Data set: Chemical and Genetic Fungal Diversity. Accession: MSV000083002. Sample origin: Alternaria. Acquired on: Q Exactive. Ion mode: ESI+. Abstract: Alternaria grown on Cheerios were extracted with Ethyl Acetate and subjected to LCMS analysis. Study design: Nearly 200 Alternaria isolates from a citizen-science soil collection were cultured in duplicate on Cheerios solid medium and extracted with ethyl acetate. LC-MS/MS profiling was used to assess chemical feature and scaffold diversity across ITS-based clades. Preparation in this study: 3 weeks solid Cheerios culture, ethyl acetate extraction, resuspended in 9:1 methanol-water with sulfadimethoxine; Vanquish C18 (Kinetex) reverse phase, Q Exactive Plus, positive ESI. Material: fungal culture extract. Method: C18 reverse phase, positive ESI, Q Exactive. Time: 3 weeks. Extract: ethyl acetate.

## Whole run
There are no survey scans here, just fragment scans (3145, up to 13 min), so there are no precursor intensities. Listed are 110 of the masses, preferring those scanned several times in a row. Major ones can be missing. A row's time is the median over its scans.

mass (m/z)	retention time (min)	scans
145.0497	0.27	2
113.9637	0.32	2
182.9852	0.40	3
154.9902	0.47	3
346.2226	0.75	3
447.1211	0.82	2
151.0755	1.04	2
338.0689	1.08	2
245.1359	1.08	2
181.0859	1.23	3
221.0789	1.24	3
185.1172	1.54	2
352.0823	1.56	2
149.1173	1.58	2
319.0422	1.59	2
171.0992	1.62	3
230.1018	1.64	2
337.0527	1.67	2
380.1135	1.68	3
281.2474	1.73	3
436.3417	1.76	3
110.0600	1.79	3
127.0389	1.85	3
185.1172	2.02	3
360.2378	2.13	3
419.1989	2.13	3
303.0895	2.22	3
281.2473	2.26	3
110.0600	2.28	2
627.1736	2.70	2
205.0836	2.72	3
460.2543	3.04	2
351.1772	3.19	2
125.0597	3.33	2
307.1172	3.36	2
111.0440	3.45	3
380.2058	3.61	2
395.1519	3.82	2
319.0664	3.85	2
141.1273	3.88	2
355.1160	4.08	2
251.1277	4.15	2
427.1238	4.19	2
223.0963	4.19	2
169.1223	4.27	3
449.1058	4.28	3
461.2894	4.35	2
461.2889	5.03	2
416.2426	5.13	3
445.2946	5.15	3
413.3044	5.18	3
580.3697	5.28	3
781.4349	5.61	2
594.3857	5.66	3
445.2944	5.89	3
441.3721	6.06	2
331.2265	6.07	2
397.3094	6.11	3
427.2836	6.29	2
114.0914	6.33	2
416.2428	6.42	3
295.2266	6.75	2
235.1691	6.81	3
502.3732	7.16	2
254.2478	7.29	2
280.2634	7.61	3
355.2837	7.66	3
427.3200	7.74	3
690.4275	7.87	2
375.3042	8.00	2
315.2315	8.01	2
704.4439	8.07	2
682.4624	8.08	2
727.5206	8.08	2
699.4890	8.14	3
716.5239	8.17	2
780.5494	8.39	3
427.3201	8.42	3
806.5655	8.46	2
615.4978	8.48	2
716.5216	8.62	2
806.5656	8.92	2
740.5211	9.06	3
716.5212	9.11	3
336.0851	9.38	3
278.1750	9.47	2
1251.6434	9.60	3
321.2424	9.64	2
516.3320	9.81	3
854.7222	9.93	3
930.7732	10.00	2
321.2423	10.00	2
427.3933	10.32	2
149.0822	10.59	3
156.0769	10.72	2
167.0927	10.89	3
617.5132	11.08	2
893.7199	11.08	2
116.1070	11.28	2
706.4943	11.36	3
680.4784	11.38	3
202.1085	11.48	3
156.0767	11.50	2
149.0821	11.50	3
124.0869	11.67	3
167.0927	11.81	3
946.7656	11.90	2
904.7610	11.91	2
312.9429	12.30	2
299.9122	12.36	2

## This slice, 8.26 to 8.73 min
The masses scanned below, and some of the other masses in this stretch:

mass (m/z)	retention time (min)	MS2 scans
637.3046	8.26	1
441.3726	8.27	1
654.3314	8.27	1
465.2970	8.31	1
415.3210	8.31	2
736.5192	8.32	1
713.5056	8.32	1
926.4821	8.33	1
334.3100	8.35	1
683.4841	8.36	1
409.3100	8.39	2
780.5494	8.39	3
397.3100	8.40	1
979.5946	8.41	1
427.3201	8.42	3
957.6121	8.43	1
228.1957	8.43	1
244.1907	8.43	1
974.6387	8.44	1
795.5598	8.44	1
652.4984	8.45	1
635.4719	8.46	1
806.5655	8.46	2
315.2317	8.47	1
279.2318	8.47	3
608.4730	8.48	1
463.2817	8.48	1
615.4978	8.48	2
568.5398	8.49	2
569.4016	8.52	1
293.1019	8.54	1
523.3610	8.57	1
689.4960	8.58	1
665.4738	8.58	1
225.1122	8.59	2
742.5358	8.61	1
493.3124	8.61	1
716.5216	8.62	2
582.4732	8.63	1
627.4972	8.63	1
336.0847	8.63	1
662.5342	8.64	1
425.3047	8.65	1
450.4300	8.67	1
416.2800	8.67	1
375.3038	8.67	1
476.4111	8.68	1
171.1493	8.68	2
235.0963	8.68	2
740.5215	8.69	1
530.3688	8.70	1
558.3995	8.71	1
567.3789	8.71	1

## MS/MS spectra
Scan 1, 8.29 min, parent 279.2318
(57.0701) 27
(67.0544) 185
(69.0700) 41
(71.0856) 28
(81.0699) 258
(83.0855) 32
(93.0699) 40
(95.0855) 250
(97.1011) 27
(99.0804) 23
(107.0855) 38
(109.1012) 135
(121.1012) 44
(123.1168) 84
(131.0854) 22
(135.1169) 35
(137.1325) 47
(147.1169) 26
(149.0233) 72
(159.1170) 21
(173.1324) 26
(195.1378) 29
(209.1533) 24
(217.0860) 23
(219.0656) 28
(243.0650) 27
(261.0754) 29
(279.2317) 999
Composition C18H31O2+; not identified further. Confidence 1.00.
Assigned peaks:
  m/z 279.2317 C18H31O2+ precursor
  m/z 209.1533 C13H21O2+ (loss of C5H10)
  m/z 195.1378 C12H19O2+ (loss of C6H12)
  m/z 147.1169 C11H15+
  m/z 137.1325 C10H17+
  m/z 135.1169 C10H15+
  m/z 131.0854 C10H11+
  m/z 123.1168 C9H15+
  m/z 121.1012 C9H13+
  m/z 109.1012 C8H13+
  m/z 107.0855 C8H11+
  m/z 99.0804 C6H11O+
  m/z 97.1011 C7H13+
  m/z 95.0855 C7H11+
  m/z 93.0699 C7H9+
  m/z 83.0855 C6H11+
  m/z 81.0699 C6H9+
  m/z 71.0856 C5H11+
  m/z 69.0700 C5H9+
  m/z 67.0544 C5H7+
  m/z 57.0701 C4H9+

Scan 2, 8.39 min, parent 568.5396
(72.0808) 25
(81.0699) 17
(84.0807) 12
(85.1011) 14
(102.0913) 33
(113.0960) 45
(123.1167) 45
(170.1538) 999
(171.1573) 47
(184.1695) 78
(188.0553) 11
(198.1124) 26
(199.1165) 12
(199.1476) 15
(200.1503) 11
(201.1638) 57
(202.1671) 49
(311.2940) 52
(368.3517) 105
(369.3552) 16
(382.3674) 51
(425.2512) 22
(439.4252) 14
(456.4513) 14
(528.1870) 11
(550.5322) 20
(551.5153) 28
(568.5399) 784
Formula C34H69N3O3 ([M+H]+), rings plus double bonds: 2. No structure assigned.
Assigned peaks:
  m/z 568.5399 C34H70N3O3+ precursor
  m/z 382.3674 C24H48NO2+
  m/z 368.3517 C23H46NO2+
  m/z 311.2940 C20H39O2+
  m/z 201.1638 C15H21+
  m/z 184.1695 C11H22NO+
  m/z 170.1538 C10H20NO+
  m/z 123.1167 C9H15+
  m/z 113.0960 C7H13O+

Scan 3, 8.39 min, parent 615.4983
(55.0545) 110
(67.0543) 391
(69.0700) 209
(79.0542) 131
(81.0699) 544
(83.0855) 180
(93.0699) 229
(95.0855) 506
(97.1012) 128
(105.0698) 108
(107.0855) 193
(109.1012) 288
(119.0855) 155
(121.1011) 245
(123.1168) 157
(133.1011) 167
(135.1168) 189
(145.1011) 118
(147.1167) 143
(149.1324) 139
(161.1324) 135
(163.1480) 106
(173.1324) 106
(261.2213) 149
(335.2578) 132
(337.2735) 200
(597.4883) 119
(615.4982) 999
Composition C39H67O5+; not identified further. Confidence 0.99. Likely class: Glycerolipids.
Assigned peaks:
  m/z 615.4982 C39H67O5+ precursor
  m/z 597.4883 C39H65O4+ (loss of H2O)
  m/z 337.2735 C21H37O3+
  m/z 335.2578 C21H35O3+
  m/z 261.2213 C18H29O+
  m/z 173.1324 C13H17+
  m/z 163.1480 C12H19+
  m/z 161.1324 C12H17+
  m/z 149.1324 C11H17+
  m/z 147.1167 C11H15+
  m/z 145.1011 C11H13+
  m/z 135.1168 C10H15+
  m/z 133.1011 C10H13+
  m/z 123.1168 C9H15+
  m/z 121.1011 C9H13+
  m/z 119.0855 C9H11+
  m/z 109.1012 C8H13+
  m/z 107.0855 C8H11+
  m/z 105.0698 C8H9+
  m/z 97.1012 C7H13+
  m/z 95.0855 C7H11+
  m/z 93.0699 C7H9+
  m/z 83.0855 C6H11+
  m/z 81.0699 C6H9+
  m/z 79.0542 C6H7+
  m/z 69.0700 C5H9+
  m/z 67.0543 C5H7+
  m/z 55.0545 C4H7+

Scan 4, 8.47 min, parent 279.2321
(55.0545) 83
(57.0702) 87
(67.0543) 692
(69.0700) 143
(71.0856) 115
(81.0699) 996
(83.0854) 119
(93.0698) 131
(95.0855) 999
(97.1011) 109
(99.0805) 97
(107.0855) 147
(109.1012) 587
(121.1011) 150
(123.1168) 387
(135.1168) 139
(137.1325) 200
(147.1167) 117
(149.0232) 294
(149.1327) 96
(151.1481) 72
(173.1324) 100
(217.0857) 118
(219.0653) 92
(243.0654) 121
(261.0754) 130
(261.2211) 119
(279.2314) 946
Composition C18H31O2+; not identified further. Confidence 1.00.
Assigned peaks:
  m/z 279.2314 C18H31O2+ precursor
  m/z 261.2211 C18H29O+ (loss of H2O)
  m/z 151.1481 C11H19+
  m/z 149.1327 C11H17+
  m/z 147.1167 C11H15+
  m/z 137.1325 C10H17+
  m/z 135.1168 C10H15+
  m/z 123.1168 C9H15+
  m/z 121.1011 C9H13+
  m/z 109.1012 C8H13+
  m/z 107.0855 C8H11+
  m/z 99.0805 C6H11O+
  m/z 97.1011 C7H13+
  m/z 95.0855 C7H11+
  m/z 93.0698 C7H9+
  m/z 83.0854 C6H11+
  m/z 81.0699 C6H9+
  m/z 71.0856 C5H11+
  m/z 69.0700 C5H9+
  m/z 67.0543 C5H7+
  m/z 57.0702 C4H9+
  m/z 55.0545 C4H7+

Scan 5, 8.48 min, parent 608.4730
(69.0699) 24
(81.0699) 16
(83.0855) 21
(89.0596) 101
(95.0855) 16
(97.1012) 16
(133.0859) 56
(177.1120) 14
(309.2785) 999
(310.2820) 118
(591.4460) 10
C32H66NO9+; most likely C32H62O9 as [M+NH4]+. No structure assigned. Confidence 1.00. Likely class: Fatty Acyls.
Assigned peaks:
  m/z 309.2785 C20H37O2+
Structure candidates for C32H62O9 [M+NH4]+, most likely first:
  CCCCCCCCC=CCCCCCCCC(=O)OCCOCCOCCOCCOCCOCCOCCO (in silico) (21%)
  none of these (79%)

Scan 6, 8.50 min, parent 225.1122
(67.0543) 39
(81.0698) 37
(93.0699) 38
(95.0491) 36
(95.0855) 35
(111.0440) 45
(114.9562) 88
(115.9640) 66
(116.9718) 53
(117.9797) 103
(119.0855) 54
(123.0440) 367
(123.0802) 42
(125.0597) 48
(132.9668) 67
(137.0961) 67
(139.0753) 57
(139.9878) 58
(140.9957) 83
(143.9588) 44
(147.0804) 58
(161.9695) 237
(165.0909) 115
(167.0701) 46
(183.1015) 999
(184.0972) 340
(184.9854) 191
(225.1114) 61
C12H17O4+; most likely C12H16O4 as [M+H]+. No structure assigned. Confidence 0.97.
Assigned peaks:
  m/z 225.1114 C12H17O4+ precursor
  m/z 183.1015 C10H15O3+ (loss of C2H2O)
  m/z 167.0701 C9H11O3+ (loss of C3H6O)
  m/z 165.0909 C10H13O2+ (loss of C2H4O2)
  m/z 147.0804 C10H11O+ (loss of C2H6O3)
  m/z 139.0753 C8H11O2+ (loss of C4H6O2)
  m/z 137.0961 C9H13O+ (loss of C3H4O3)
  m/z 125.0597 C7H9O2+
  m/z 123.0802 C8H11O+
  m/z 123.0440 C7H7O2+
  m/z 119.0855 C9H11+
  m/z 111.0440 C6H7O2+

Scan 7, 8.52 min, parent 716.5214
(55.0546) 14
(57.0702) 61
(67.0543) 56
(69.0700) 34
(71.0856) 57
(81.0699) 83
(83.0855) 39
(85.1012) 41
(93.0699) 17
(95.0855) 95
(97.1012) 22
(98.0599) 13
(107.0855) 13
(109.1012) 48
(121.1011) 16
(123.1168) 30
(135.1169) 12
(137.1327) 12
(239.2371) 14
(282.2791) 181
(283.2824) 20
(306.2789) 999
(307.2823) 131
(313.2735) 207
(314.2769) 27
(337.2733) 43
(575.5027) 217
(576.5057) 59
Lipid PE 34:2 (C39H74NO8P, [M+H]+); chains and positions are not fixed. Confidence 0.95.
Assigned peaks:
  m/z 575.5027 C37H67O4+
  m/z 337.2733 C21H37O3+
  m/z 313.2735 C19H37O3+
  m/z 306.2789 C20H36NO+
  m/z 282.2791 C18H36NO+
  m/z 109.1012 C8H13+
  m/z 95.0855 C7H11+
  m/z 85.1012 C6H13+
  m/z 81.0699 C6H9+
  m/z 71.0856 C5H11+
  m/z 67.0543 C5H7+
  m/z 57.0702 C4H9+

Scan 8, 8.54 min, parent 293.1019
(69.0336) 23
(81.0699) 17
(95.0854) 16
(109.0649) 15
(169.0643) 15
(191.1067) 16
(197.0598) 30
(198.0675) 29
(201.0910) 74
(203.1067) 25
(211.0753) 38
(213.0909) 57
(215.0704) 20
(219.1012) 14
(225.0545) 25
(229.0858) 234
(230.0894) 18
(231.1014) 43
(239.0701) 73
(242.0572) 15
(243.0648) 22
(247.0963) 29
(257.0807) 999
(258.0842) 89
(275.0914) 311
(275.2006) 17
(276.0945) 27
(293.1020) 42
[M+H]+, C15H16O6, COc1cc(O)c2c(c1)C1=CC(O)C(O)CC1(C)OC2=O, Altenuene [level 2]. Compound class: Organoheterocyclic compounds > Benzopyrans.
Assigned peaks:
  m/z 293.1020 C15H17O6+ precursor
  m/z 275.0914 C15H15O5+ (loss of H2O)
  m/z 257.0807 C15H13O4+ (loss of 2 H2O)
  m/z 239.0701 C15H11O3+ (loss of 3 H2O)
  m/z 231.1014 C14H15O3+ (loss of CH2O3)
  m/z 229.0858 C14H13O3+ (loss of CH2O2 + H2O)
  m/z 225.0545 C14H9O3+
  m/z 215.0704 C13H11O3+ (loss of C2H6O3)
  m/z 213.0909 C14H13O2+ (loss of CH4O4)
  m/z 211.0753 C14H11O2+
  m/z 203.1067 C13H15O2+ (loss of C2H2O4)
  m/z 201.0910 C13H13O2+ (loss of C2H4O4)
  m/z 197.0598 C13H9O2+
  m/z 191.1067 C12H15O2+
  m/z 169.0643 C12H9O+
  m/z 69.0336 C4H5O+

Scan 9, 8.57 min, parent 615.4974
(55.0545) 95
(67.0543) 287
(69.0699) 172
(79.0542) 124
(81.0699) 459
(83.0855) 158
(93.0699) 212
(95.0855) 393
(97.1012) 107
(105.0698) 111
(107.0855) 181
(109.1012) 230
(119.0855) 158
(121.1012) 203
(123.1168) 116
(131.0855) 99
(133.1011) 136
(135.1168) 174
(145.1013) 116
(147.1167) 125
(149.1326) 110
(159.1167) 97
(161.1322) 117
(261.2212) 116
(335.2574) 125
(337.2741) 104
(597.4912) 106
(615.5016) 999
C39H67O5+; most likely C39H66O5 as [M+H]+. No structure assigned. Confidence 0.96. Likely class: Glycerolipids.
Assigned peaks:
  m/z 615.5016 C39H67O5+ precursor
  m/z 337.2741 C21H37O3+
  m/z 335.2574 C21H35O3+
  m/z 261.2212 C18H29O+
  m/z 161.1322 C12H17+
  m/z 159.1167 C12H15+
  m/z 149.1326 C11H17+
  m/z 147.1167 C11H15+
  m/z 145.1013 C11H13+
  m/z 135.1168 C10H15+
  m/z 133.1011 C10H13+
  m/z 131.0855 C10H11+
  m/z 123.1168 C9H15+
  m/z 121.1012 C9H13+
  m/z 119.0855 C9H11+
  m/z 109.1012 C8H13+
  m/z 107.0855 C8H11+
  m/z 105.0698 C8H9+
  m/z 97.1012 C7H13+
  m/z 95.0855 C7H11+
  m/z 93.0699 C7H9+
  m/z 83.0855 C6H11+
  m/z 81.0699 C6H9+
  m/z 79.0542 C6H7+
  m/z 69.0699 C5H9+
  m/z 67.0543 C5H7+
  m/z 55.0545 C4H7+

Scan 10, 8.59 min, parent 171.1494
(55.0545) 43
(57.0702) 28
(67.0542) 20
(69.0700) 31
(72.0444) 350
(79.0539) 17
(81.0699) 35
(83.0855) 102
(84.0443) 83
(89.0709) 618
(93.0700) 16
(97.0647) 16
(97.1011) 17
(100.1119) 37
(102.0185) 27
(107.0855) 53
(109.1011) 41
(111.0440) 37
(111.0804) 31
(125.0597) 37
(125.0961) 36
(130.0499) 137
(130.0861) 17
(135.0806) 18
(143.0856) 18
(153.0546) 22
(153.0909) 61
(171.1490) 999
C9H19N2O+; most likely C9H18N2O as [M+H]+. No structure assigned. Confidence 0.94.
Assigned peaks:
  m/z 171.1490 C9H19N2O+ precursor
  m/z 125.0961 C8H13O+ (loss of CH6N2)
  m/z 111.0804 C7H11O+ (loss of C2H8N2)
  m/z 109.1011 C8H13+ (loss of CH6N2O)
  m/z 107.0855 C8H11+
  m/z 100.1119 C6H14N+ (loss of C3H5NO)
  m/z 89.0709 C3H9N2O+ (loss of C6H10)
  m/z 84.0443 C4H6NO+ (loss of C5H13N)
  m/z 83.0855 C6H11+ (loss of C3H8N2O)
  m/z 81.0699 C6H9+ (loss of C3H10N2O)
  m/z 72.0444 C3H6NO+ (loss of C6H13N)
  m/z 69.0700 C5H9+
  m/z 57.0702 C4H9+
  m/z 55.0545 C4H7+
Structure candidates for C9H18N2O [M+H]+, most likely first:
  3-Cyclohexyl-1,1-dimethylurea, CN(C)C(=O)NC1CCCCC1 (14%)
  none of these (86%)

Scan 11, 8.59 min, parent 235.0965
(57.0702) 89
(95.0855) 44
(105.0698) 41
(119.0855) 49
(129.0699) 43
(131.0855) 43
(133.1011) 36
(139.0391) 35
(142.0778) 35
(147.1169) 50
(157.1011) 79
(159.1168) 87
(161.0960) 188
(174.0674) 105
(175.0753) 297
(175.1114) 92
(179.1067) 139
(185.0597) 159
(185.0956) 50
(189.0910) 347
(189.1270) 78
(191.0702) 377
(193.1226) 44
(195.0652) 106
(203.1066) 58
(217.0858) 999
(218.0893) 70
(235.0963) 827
C13H15O4+; most likely C13H14O4 as [M+H]+. No structure assigned. Confidence 0.84.
Assigned peaks:
  m/z 235.0963 C13H15O4+ precursor
  m/z 217.0858 C13H13O3+ (loss of H2O)
  m/z 195.0652 C10H11O4+ (loss of C3H4)
  m/z 191.0702 C11H11O3+ (loss of C2H4O)
  m/z 189.0910 C12H13O2+ (loss of CH2O2)
  m/z 185.0597 C12H9O2+
  m/z 179.1067 C11H15O2+ (loss of C2O2)
  m/z 175.0753 C11H11O2+ (loss of C2H4O2)
  m/z 174.0674 C11H10O2+•
  m/z 161.0960 C11H13O+ (loss of C2H2O3)
  m/z 157.1011 C12H13+ (loss of CH2O4)
  m/z 147.1169 C11H15+ (loss of C2O4)
  m/z 131.0855 C10H11+
  m/z 129.0699 C10H9+
  m/z 119.0855 C9H11+
  m/z 105.0698 C8H9+
  m/z 95.0855 C7H11+
  m/z 57.0702 C4H9+

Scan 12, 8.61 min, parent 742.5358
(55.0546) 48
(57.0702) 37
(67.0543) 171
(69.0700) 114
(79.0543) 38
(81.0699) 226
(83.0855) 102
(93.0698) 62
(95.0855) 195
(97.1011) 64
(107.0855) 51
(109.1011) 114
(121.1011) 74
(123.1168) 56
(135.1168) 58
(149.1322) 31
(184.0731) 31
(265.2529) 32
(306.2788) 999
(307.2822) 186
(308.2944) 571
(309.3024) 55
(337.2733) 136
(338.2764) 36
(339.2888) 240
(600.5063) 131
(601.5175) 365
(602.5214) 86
Fragments are those of a phosphatidylethanolamine. Mass fits PE 36:3, C41H76NO8P, as [M+H]+.
Assigned peaks:
  m/z 601.5175 C39H69O4+
  m/z 339.2888 C21H39O3+
  m/z 337.2733 C21H37O3+
  m/z 308.2944 C20H38NO+
  m/z 306.2788 C20H36NO+
  m/z 135.1168 C10H15+
  m/z 123.1168 C9H15+
  m/z 121.1011 C9H13+
  m/z 109.1011 C8H13+
  m/z 107.0855 C8H11+
  m/z 97.1011 C7H13+
  m/z 95.0855 C7H11+
  m/z 93.0698 C7H9+
  m/z 83.0855 C6H11+
  m/z 81.0699 C6H9+
  m/z 69.0700 C5H9+
  m/z 67.0543 C5H7+
  m/z 55.0546 C4H7+

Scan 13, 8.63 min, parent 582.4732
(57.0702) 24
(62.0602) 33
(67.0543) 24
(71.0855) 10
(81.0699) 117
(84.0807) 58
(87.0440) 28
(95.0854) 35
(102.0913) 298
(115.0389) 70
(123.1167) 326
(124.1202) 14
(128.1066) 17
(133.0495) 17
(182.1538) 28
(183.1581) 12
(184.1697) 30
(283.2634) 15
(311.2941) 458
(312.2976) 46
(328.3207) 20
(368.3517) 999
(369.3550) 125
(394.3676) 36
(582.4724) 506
Composition C34H64NO6+; not identified further. Confidence 0.93.
Assigned peaks:
  m/z 582.4724 C34H64NO6+ precursor
  m/z 368.3517 C23H46NO2+
  m/z 311.2941 C20H39O2+
  m/z 123.1167 C9H15+
  m/z 115.0389 C5H7O3+
  m/z 102.0913 C5H12NO+
  m/z 84.0807 C5H10N+
  m/z 81.0699 C6H9+

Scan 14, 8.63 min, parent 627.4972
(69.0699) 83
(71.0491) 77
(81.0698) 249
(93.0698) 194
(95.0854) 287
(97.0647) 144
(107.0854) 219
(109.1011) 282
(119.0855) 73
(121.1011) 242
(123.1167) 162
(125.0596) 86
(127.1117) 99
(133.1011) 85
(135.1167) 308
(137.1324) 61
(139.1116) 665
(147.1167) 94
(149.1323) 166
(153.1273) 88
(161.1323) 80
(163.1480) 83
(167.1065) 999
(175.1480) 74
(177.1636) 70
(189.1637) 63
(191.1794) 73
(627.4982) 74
Tentative composition C40H67O5+. Confidence 0.63.
Assigned peaks:
  m/z 627.4982 C40H67O5+ precursor
  m/z 191.1794 C14H23+
  m/z 189.1637 C14H21+
  m/z 177.1636 C13H21+
  m/z 175.1480 C13H19+
  m/z 167.1065 C10H15O2+
  m/z 163.1480 C12H19+
  m/z 161.1323 C12H17+
  m/z 153.1273 C10H17O+
  m/z 149.1323 C11H17+
  m/z 147.1167 C11H15+
  m/z 139.1116 C9H15O+
  m/z 137.1324 C10H17+
  m/z 135.1167 C10H15+
  m/z 133.1011 C10H13+
  m/z 127.1117 C8H15O+
  m/z 125.0596 C7H9O2+
  m/z 123.1167 C9H15+
  m/z 121.1011 C9H13+
  m/z 119.0855 C9H11+
  m/z 109.1011 C8H13+
  m/z 107.0854 C8H11+
  m/z 97.0647 C6H9O+
  m/z 95.0854 C7H11+
  m/z 93.0698 C7H9+
  m/z 81.0698 C6H9+
  m/z 71.0491 C4H7O+
  m/z 69.0699 C5H9+

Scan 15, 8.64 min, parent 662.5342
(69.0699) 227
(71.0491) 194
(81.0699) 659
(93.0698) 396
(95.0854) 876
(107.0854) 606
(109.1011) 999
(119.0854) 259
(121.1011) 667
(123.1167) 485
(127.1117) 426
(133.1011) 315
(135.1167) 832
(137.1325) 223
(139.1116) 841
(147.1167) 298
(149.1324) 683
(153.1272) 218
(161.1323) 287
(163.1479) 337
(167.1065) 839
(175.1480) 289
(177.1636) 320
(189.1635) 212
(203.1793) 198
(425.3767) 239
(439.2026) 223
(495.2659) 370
C40H72NO6+; most likely C40H68O6 as [M+NH4]+. No structure assigned. Confidence 0.94.
Assigned peaks:
  m/z 425.3767 C30H49O+
  m/z 203.1793 C15H23+
  m/z 189.1635 C14H21+
  m/z 177.1636 C13H21+
  m/z 175.1480 C13H19+
  m/z 167.1065 C10H15O2+
  m/z 163.1479 C12H19+
  m/z 161.1323 C12H17+
  m/z 153.1272 C10H17O+
  m/z 149.1324 C11H17+
  m/z 147.1167 C11H15+
  m/z 139.1116 C9H15O+
  m/z 137.1325 C10H17+
  m/z 135.1167 C10H15+
  m/z 133.1011 C10H13+
  m/z 127.1117 C8H15O+
  m/z 123.1167 C9H15+
  m/z 121.1011 C9H13+
  m/z 119.0854 C9H11+
  m/z 109.1011 C8H13+
  m/z 107.0854 C8H11+
  m/z 95.0854 C7H11+
  m/z 93.0698 C7H9+
  m/z 81.0699 C6H9+
  m/z 71.0491 C4H7O+
  m/z 69.0699 C5H9+

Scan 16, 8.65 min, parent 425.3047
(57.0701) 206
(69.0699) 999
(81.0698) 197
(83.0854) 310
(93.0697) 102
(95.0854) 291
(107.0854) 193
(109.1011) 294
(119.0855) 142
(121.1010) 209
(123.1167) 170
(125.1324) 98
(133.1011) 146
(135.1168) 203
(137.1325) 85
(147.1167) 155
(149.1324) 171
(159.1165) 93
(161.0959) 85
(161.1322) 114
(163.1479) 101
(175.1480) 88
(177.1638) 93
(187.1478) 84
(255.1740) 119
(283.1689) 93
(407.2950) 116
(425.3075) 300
Composition C28H41O3+; not identified further. Confidence 0.99.
Assigned peaks:
  m/z 425.3075 C28H41O3+ precursor
  m/z 407.2950 C28H39O2+ (loss of H2O)
  m/z 283.1689 C19H23O2+
  m/z 255.1740 C18H23O+
  m/z 187.1478 C14H19+
  m/z 177.1638 C13H21+
  m/z 175.1480 C13H19+
  m/z 163.1479 C12H19+
  m/z 161.1322 C12H17+
  m/z 161.0959 C11H13O+
  m/z 159.1165 C12H15+
  m/z 149.1324 C11H17+
  m/z 147.1167 C11H15+
  m/z 137.1325 C10H17+
  m/z 135.1168 C10H15+
  m/z 133.1011 C10H13+
  m/z 125.1324 C9H17+
  m/z 123.1167 C9H15+
  m/z 121.1010 C9H13+
  m/z 119.0855 C9H11+
  m/z 109.1011 C8H13+
  m/z 107.0854 C8H11+
  m/z 95.0854 C7H11+
  m/z 93.0697 C7H9+
  m/z 83.0854 C6H11+
  m/z 81.0698 C6H9+
  m/z 69.0699 C5H9+
  m/z 57.0701 C4H9+

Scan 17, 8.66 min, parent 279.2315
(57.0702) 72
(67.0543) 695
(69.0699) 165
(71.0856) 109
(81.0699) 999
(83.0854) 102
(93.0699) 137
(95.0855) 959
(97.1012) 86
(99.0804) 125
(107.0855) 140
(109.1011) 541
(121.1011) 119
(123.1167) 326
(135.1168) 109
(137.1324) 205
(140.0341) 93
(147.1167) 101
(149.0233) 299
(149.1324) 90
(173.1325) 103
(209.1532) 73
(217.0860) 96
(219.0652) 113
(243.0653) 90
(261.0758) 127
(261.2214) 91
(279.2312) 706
Composition C18H31O2+; not identified further. Confidence 1.00.
Assigned peaks:
  m/z 279.2312 C18H31O2+ precursor
  m/z 261.2214 C18H29O+ (loss of H2O)
  m/z 209.1532 C13H21O2+ (loss of C5H10)
  m/z 149.1324 C11H17+
  m/z 147.1167 C11H15+
  m/z 137.1324 C10H17+
  m/z 135.1168 C10H15+
  m/z 123.1167 C9H15+
  m/z 121.1011 C9H13+
  m/z 109.1011 C8H13+
  m/z 107.0855 C8H11+
  m/z 99.0804 C6H11O+
  m/z 97.1012 C7H13+
  m/z 95.0855 C7H11+
  m/z 93.0699 C7H9+
  m/z 83.0854 C6H11+
  m/z 81.0699 C6H9+
  m/z 71.0856 C5H11+
  m/z 69.0699 C5H9+
  m/z 67.0543 C5H7+
  m/z 57.0702 C4H9+

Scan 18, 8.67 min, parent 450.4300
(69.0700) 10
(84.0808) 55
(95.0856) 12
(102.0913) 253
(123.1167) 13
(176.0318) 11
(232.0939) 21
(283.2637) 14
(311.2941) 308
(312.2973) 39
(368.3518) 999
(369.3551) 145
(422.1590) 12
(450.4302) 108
Composition C29H56NO2+; not identified further. Confidence 0.97.
Assigned peaks:
  m/z 450.4302 C29H56NO2+ precursor
  m/z 368.3518 C23H46NO2+ (loss of C6H10)
  m/z 311.2941 C20H39O2+
  m/z 102.0913 C5H12NO+
  m/z 84.0808 C5H10N+

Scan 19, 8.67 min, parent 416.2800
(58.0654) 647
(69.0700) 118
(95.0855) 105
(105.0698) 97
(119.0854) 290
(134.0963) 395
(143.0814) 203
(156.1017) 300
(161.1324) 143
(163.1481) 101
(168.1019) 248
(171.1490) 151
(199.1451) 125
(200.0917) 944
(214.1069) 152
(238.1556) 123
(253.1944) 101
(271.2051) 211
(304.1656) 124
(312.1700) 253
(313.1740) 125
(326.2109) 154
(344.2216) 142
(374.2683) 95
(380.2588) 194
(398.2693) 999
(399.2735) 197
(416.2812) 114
C25H38NO4+; most likely C25H37NO4 as [M+H]+. No structure assigned. Confidence 0.97.
Assigned peaks:
  m/z 416.2812 C25H38NO4+ precursor
  m/z 398.2693 C25H36NO3+ (loss of H2O)
  m/z 380.2588 C25H34NO2+ (loss of 2 H2O)
  m/z 374.2683 C23H36NO3+ (loss of C2H2O)
  m/z 344.2216 C21H30NO3+ (loss of C4H8O)
  m/z 326.2109 C21H28NO2+ (loss of C4H10O2)
  m/z 304.1656 C18H24O4+•
  m/z 271.2051 C19H27O+
  m/z 253.1944 C19H25+
  m/z 238.1556 C14H22O3+•
  m/z 214.1069 C10H16NO4+
  m/z 200.0917 C9H14NO4+
  m/z 168.1019 C9H14NO2+
  m/z 163.1481 C12H19+
  m/z 161.1324 C12H17+
  m/z 156.1017 C8H14NO2+
  m/z 134.0963 C9H12N+
  m/z 119.0854 C9H11+
  m/z 105.0698 C8H9+
  m/z 95.0855 C7H11+
  m/z 69.0700 C5H9+
  m/z 58.0654 C3H8N+
Structure candidates for C25H37NO4 [M+H]+, most likely first:
  CC1CC(C)C2C(C=CC(C3(C)OC3C)C2C(=O)C2=C(O)C(C(C)C)N(C)C2=O)C1 (27%)
  none of these (73%)

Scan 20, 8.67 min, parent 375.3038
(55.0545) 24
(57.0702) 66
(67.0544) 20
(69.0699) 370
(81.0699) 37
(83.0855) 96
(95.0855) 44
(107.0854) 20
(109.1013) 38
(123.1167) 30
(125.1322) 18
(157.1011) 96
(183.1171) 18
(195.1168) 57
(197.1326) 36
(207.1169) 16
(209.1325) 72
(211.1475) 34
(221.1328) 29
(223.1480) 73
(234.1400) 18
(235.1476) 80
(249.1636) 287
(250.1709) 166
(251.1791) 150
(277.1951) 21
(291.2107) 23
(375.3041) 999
Composition C28H39+; not identified further. Confidence 1.00.
Assigned peaks:
  m/z 375.3041 C28H39+ precursor
  m/z 291.2107 C22H27+ (loss of C6H12)
  m/z 277.1951 C21H25+ (loss of C7H14)
  m/z 251.1791 C19H23+
  m/z 250.1709 C19H22+•
  m/z 249.1636 C19H21+
  m/z 235.1476 C18H19+
  m/z 223.1480 C17H19+
  m/z 221.1328 C17H17+
  m/z 211.1475 C16H19+
  m/z 209.1325 C16H17+
  m/z 207.1169 C16H15+
  m/z 197.1326 C15H17+
  m/z 195.1168 C15H15+
  m/z 183.1171 C14H15+
  m/z 157.1011 C12H13+
  m/z 125.1322 C9H17+
  m/z 123.1167 C9H15+
  m/z 109.1013 C8H13+
  m/z 107.0854 C8H11+
  m/z 95.0855 C7H11+
  m/z 83.0855 C6H11+
  m/z 81.0699 C6H9+
  m/z 69.0699 C5H9+
  m/z 67.0544 C5H7+
  m/z 57.0702 C4H9+
  m/z 55.0545 C4H7+

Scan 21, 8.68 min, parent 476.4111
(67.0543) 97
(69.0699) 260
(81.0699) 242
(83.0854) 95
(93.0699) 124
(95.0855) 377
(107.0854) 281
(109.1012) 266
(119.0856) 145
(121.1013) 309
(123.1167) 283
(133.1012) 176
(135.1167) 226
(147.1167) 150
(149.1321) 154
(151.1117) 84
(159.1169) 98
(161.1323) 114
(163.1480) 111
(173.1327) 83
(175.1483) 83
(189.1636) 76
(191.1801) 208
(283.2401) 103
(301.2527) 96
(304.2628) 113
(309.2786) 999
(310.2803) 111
C30H54NO3+; most likely C30H50O3 as [M+NH4]+. No structure assigned. Confidence 0.93. Likely class: Prenol lipids.
Assigned peaks:
  m/z 309.2786 C20H37O2+
  m/z 304.2628 C20H34NO+
  m/z 301.2527 C21H33O+
  m/z 191.1801 C14H23+
  m/z 189.1636 C14H21+
  m/z 175.1483 C13H19+
  m/z 173.1327 C13H17+
  m/z 163.1480 C12H19+
  m/z 161.1323 C12H17+
  m/z 159.1169 C12H15+
  m/z 151.1117 C10H15O+
  m/z 149.1321 C11H17+
  m/z 147.1167 C11H15+
  m/z 135.1167 C10H15+
  m/z 133.1012 C10H13+
  m/z 123.1167 C9H15+
  m/z 121.1013 C9H13+
  m/z 119.0856 C9H11+
  m/z 109.1012 C8H13+
  m/z 107.0854 C8H11+
  m/z 95.0855 C7H11+
  m/z 93.0699 C7H9+
  m/z 83.0854 C6H11+
  m/z 81.0699 C6H9+
  m/z 69.0699 C5H9+
  m/z 67.0543 C5H7+

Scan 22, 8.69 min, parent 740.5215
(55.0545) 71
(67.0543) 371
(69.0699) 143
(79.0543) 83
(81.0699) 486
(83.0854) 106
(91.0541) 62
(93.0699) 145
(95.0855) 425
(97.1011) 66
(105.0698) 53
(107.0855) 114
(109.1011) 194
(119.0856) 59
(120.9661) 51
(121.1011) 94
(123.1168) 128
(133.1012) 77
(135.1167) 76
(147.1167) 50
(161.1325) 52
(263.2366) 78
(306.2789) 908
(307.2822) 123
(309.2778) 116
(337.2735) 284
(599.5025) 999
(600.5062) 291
PE 36:4, C41H74NO8P, [M+H]+; phosphatidylethanolamine by its class-specific fragments.
Assigned peaks:
  m/z 599.5025 C39H67O4+
  m/z 337.2735 C21H37O3+
  m/z 309.2778 C20H37O2+
  m/z 306.2789 C20H36NO+
  m/z 263.2366 C18H31O+
  m/z 161.1325 C12H17+
  m/z 147.1167 C11H15+
  m/z 135.1167 C10H15+
  m/z 133.1012 C10H13+
  m/z 123.1168 C9H15+
  m/z 121.1011 C9H13+
  m/z 119.0856 C9H11+
  m/z 109.1011 C8H13+
  m/z 107.0855 C8H11+
  m/z 105.0698 C8H9+
  m/z 97.1011 C7H13+
  m/z 95.0855 C7H11+
  m/z 93.0699 C7H9+
  m/z 91.0541 C7H7+
  m/z 83.0854 C6H11+
  m/z 81.0699 C6H9+
  m/z 79.0543 C6H7+
  m/z 69.0699 C5H9+
  m/z 67.0543 C5H7+
  m/z 55.0545 C4H7+

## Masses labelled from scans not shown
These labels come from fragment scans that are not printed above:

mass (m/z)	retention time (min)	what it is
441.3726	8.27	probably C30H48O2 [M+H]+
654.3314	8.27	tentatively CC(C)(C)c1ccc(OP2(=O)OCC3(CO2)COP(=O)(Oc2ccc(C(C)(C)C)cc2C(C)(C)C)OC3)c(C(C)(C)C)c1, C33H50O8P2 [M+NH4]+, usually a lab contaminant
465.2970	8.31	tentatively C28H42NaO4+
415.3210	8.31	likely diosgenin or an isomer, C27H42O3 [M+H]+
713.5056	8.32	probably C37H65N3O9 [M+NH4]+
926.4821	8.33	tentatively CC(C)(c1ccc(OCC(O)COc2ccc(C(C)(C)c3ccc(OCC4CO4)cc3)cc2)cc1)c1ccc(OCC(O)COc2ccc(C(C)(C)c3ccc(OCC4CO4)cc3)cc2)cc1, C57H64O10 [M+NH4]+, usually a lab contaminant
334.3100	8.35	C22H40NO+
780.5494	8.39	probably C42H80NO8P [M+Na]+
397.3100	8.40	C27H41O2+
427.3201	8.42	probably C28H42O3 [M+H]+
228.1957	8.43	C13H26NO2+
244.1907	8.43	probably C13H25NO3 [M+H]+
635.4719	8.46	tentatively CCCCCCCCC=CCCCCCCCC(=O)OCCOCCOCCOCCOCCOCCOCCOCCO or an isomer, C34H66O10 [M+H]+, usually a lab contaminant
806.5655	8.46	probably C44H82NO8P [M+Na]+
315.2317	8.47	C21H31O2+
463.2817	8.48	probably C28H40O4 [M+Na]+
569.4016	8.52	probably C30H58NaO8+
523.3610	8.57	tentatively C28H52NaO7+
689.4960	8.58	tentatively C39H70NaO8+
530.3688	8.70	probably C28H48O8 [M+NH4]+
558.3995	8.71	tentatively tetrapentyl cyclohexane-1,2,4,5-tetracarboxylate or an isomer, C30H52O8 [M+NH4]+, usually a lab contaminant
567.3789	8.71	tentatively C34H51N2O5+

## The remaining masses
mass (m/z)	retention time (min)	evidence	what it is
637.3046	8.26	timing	probably [M+H]+ of the molecule that gives 654.3314 (C33H50O8P2), usually a lab contaminant
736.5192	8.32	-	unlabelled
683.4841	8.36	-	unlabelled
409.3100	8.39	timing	probably [M+H-H2O]+ of the molecule that gives 427.3201 (C28H42O3)
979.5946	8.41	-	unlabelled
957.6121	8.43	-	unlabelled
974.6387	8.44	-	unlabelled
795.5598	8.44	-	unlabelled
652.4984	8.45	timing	probably [M+NH4]+ of the molecule that gives 635.4719 (C34H66O10), usually a lab contaminant
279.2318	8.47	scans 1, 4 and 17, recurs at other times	C18H31O2+ (perhaps background, or a peak's tail)
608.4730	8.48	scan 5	probably C32H62O9 [M+NH4]+
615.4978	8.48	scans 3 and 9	probably C39H66O5 [M+H]+
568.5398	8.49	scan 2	probably C34H69N3O3 [M+H]+
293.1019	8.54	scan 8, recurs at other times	putatively Altenuene, C15H16O6 [M+H]+ (perhaps background, or a peak's tail)
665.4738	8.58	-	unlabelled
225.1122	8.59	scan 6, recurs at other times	probably C12H16O4 [M+H]+ (perhaps background, or a peak's tail)
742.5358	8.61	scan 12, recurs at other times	PE 36:3, C41H76NO8P [M+H]+ (perhaps background, or a peak's tail)
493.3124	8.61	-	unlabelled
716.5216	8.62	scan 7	PE 34:2, C39H74NO8P [M+H]+
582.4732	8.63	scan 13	C34H64NO6+
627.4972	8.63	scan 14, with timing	probably [M+H-H2O]+ of the molecule that gives 662.5342 (C40H68O6)
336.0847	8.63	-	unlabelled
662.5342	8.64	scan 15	probably C40H68O6 [M+NH4]+
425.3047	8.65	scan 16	C28H41O3+
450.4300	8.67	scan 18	C29H56NO2+
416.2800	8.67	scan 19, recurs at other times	probably C25H37NO4 [M+H]+ (perhaps background, or a peak's tail)
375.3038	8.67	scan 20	C28H39+
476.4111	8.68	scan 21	probably C30H50O3 [M+NH4]+
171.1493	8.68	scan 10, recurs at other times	probably C9H18N2O [M+H]+ (perhaps background, or a peak's tail)
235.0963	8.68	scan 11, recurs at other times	probably C13H14O4 [M+H]+ (perhaps background, or a peak's tail)
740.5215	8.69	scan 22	PE 36:4, C41H74NO8P [M+H]+

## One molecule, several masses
- At 8.27 min, 2 masses probably come from one molecule, tentatively CC(C)(C)c1ccc(OP2(=O)OCC3(CO2)COP(=O)(Oc2ccc(C(C)(C)C)cc2C(C)(C)C)OC3)c(C(C)(C)C)c1 (C33H50O8P2), usually a lab contaminant: 654.3314 [M+NH4]+ and 637.3046 [M+H]+.
- At 8.42 min, 2 masses probably come from one molecule, C28H42O3: 427.3201 [M+H]+ and 409.3100 [M+H-H2O]+.
- At 8.46 min, 2 masses probably come from one molecule, tentatively CCCCCCCCC=CCCCCCCCC(=O)OCCOCCOCCOCCOCCOCCOCCOCCO or an isomer (C34H66O10), usually a lab contaminant: 635.4719 [M+H]+ and 652.4984 [M+NH4]+.
- At 8.64 min, 2 masses probably come from one molecule, C40H68O6: 662.5342 [M+NH4]+ and 627.4972 [M+H-H2O]+.